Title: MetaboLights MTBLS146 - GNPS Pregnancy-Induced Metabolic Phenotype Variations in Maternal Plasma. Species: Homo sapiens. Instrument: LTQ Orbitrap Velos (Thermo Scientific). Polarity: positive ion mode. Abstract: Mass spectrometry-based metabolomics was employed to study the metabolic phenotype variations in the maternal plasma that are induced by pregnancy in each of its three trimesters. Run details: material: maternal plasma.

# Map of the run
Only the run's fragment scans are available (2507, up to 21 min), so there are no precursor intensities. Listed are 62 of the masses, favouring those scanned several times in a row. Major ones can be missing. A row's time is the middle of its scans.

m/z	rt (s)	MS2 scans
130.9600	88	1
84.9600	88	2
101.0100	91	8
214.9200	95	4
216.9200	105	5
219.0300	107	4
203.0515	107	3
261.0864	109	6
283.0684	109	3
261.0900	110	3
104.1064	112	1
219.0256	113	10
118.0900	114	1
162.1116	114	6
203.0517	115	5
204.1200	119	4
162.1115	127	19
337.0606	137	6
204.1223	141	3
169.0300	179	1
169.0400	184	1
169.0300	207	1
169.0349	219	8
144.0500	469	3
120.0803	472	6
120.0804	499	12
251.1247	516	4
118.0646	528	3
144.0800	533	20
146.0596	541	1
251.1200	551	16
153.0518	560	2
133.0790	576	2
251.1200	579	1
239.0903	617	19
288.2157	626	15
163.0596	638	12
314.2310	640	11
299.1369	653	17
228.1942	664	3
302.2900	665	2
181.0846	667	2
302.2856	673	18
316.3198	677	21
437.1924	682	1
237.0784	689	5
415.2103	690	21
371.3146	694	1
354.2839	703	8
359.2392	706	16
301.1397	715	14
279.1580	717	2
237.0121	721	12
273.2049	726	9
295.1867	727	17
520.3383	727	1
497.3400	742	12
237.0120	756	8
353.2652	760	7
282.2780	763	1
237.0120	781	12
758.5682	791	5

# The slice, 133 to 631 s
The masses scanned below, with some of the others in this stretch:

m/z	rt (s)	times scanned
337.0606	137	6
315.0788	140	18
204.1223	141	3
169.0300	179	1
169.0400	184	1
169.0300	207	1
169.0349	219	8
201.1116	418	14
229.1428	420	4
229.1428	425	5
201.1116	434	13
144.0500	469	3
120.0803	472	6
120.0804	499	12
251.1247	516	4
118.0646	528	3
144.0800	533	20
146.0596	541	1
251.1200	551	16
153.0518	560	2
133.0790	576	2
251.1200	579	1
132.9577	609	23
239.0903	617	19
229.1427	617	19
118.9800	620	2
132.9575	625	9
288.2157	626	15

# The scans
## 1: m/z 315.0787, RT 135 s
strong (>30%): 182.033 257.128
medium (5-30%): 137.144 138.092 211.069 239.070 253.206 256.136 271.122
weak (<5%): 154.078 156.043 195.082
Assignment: Ion formula C10H16N2NaO8+; adduct and structure open. A better scan would help confirm this. Much of the strong signal is not assigned to this ion.

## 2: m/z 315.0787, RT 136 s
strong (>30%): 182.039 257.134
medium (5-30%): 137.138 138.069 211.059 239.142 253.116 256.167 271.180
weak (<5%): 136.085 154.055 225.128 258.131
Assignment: Best ion formula, uncertain: C10H16N2NaO8+. A better scan would help confirm this. Much of the strong signal is not assigned to this ion.

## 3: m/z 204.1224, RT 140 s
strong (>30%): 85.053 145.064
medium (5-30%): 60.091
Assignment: Ion formula C9H18NO4+; adduct and structure open. A better scan would help confirm this.

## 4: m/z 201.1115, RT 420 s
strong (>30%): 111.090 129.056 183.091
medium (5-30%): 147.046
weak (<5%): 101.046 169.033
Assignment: Best ion formula, uncertain: C10H17O4+. A better scan would help confirm this. Much of the strong signal is not assigned to this ion.

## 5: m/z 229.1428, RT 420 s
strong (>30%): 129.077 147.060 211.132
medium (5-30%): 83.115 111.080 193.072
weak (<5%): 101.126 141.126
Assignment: Best ion formula, uncertain: C12H21O4+. A better scan would help confirm this.
Peaks: 211.132: C12H19O3+; 111.080: C7H11O+

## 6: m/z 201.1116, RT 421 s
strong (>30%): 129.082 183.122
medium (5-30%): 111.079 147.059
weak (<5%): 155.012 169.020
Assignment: Best ion formula, uncertain: C10H17O4+. A better scan would help confirm this. Much of the strong signal is not assigned to this ion.

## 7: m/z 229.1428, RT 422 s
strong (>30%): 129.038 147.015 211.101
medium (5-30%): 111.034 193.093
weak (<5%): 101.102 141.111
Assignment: Best ion formula, uncertain: C12H21O4+. A better scan would help confirm this. Much of the strong signal is not assigned to this ion.

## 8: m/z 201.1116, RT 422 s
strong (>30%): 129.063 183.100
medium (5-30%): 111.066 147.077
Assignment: Best ion formula, uncertain: C10H17O4+. A better scan would help confirm this.

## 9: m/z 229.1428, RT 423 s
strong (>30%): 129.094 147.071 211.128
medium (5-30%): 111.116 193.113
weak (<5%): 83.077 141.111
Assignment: Best ion formula, uncertain: C12H21O4+. Much of the strong signal is not assigned to this ion.

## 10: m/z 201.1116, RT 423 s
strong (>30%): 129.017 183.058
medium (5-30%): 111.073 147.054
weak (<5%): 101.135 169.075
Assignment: Best ion formula, uncertain: C10H17O4+. A better scan would help confirm this. Much of the strong signal is not assigned to this ion.

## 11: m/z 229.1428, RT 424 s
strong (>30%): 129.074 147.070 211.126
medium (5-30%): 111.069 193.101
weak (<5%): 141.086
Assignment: Best ion formula, uncertain: C12H21O4+. A better scan would help confirm this. Much of the strong signal is not assigned to this ion.

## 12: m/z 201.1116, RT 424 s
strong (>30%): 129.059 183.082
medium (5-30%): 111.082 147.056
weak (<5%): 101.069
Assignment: Best ion formula, uncertain: C10H17O4+. A better scan would help confirm this. Much of the strong signal is not assigned to this ion.

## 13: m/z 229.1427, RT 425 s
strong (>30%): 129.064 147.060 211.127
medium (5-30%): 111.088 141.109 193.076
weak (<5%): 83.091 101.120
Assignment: Best ion formula, uncertain: C12H21O4+. A better scan would help confirm this. Much of the strong signal is not assigned to this ion.

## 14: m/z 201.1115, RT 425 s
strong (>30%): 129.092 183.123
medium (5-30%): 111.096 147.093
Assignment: Best ion formula, uncertain: C10H17O4+. A better scan would help confirm this. Much of the strong signal is not assigned to this ion.

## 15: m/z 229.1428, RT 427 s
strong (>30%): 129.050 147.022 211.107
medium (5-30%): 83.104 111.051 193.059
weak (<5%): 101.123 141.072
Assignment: Best ion formula, uncertain: C12H21O4+. A better scan would help confirm this. Much of the strong signal is not assigned to this ion.

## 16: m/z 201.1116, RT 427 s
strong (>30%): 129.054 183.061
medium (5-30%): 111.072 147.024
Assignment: Best ion formula, uncertain: C10H17O4+. A better scan would help confirm this. Much of the strong signal is not assigned to this ion.

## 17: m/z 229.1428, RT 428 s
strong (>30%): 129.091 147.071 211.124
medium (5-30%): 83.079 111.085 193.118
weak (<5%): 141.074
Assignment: Ion formula C12H21O4+; adduct and structure open. A better scan would help confirm this. Much of the strong signal is not assigned to this ion.

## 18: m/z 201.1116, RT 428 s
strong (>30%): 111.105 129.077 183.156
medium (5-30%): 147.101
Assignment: Best ion formula, uncertain: C10H17O4+. A better scan would help confirm this. Much of the strong signal is not assigned to this ion.

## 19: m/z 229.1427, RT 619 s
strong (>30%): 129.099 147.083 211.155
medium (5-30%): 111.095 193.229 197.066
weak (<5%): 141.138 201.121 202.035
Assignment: Best ion formula, uncertain: C12H21O4+. A better scan would help confirm this. Much of the strong signal is not assigned to this ion.

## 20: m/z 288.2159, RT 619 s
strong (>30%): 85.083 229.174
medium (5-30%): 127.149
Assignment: Best ion formula, uncertain: C15H30NO4+. A better scan would help confirm this. Much of the strong signal is not assigned to this ion.

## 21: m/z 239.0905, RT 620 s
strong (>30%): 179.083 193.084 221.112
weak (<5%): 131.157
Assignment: Best ion formula, uncertain: C12H15O5+. A better scan would help confirm this. Much of the strong signal is not assigned to this ion.

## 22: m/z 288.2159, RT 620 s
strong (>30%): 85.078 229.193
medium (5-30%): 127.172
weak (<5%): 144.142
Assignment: Best ion formula, uncertain: C15H30NO4+. A better scan would help confirm this. Much of the strong signal is not assigned to this ion.

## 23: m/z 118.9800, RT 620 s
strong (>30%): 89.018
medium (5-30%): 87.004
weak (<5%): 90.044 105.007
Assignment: Likely inorganic or metal-containing ion. A better scan would help confirm this.

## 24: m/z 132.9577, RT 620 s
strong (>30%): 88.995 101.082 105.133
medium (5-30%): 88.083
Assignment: Likely inorganic or metal-containing ion. A better scan would help confirm this.

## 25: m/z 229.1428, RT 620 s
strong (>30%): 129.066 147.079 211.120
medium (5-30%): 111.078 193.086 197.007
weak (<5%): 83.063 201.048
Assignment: Best ion formula, uncertain: C12H21O4+. A better scan would help confirm this. Much of the strong signal is not assigned to this ion.

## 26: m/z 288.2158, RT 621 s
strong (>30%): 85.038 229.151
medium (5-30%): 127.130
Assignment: Best ion formula, uncertain: C15H30NO4+. A better scan would help confirm this. Much of the strong signal is not assigned to this ion.

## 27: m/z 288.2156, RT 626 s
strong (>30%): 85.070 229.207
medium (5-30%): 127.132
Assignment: Ion formula C15H30NO4+; adduct and structure open. A better scan would help confirm this. Much of the strong signal is not assigned to this ion.

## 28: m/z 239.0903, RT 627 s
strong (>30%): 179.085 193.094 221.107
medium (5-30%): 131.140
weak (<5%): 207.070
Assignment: Ion formula C12H15O5+; adduct and structure open. A better scan would help confirm this. Much of the strong signal is not assigned to this ion.

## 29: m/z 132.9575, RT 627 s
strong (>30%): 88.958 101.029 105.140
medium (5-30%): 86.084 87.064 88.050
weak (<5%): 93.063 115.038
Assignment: Likely inorganic or metal-containing ion. A better scan would help confirm this.

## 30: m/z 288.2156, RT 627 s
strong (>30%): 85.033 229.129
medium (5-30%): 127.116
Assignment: Best ion formula, uncertain: C15H30NO4+. A better scan would help confirm this.

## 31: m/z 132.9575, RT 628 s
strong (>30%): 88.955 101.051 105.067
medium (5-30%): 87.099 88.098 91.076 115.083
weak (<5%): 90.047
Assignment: Likely inorganic or metal-containing ion. A better scan would help confirm this.

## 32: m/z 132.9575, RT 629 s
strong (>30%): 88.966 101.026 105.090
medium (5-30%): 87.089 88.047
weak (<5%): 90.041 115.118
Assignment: Likely inorganic or metal-containing ion. A better scan would help confirm this.

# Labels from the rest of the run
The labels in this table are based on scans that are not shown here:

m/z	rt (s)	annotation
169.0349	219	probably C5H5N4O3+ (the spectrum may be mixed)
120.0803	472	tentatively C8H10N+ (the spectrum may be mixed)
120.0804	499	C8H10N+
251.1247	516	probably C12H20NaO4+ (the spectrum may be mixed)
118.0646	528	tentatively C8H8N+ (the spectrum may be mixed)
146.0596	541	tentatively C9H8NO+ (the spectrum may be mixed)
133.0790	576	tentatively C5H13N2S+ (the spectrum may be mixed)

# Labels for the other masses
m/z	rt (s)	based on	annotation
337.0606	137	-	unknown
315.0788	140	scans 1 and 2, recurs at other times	probably C10H16N2NaO8+ (the spectrum may be mixed) (perhaps background, or a peak's tail)
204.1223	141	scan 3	probably C9H18NO4+
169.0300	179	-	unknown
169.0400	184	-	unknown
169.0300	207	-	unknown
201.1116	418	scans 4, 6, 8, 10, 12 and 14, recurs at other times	tentatively C10H17O4+ (the spectrum may be mixed) (perhaps background, or a peak's tail)
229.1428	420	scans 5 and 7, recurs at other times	tentatively C12H21O4+ (perhaps background, or a peak's tail)
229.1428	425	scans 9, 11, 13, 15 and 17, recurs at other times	tentatively C12H21O4+ (the spectrum may be mixed) (perhaps background, or a peak's tail)
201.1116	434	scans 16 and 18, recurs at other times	tentatively C10H17O4+ (the spectrum may be mixed) (perhaps background, or a peak's tail)
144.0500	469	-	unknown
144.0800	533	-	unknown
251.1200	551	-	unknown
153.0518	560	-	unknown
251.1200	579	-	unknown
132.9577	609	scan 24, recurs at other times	probably an inorganic or metal-containing ion (perhaps background, or a peak's tail)
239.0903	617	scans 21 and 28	tentatively C12H15O5+ (the spectrum may be mixed)
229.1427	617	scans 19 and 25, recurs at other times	tentatively C12H21O4+ (the spectrum may be mixed) (perhaps background, or a peak's tail)
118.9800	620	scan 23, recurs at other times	probably an inorganic or metal-containing ion (perhaps background, or a peak's tail)
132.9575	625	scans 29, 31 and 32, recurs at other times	probably an inorganic or metal-containing ion (perhaps background, or a peak's tail)
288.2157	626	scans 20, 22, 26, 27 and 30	tentatively C15H30NO4+ (the spectrum may be mixed)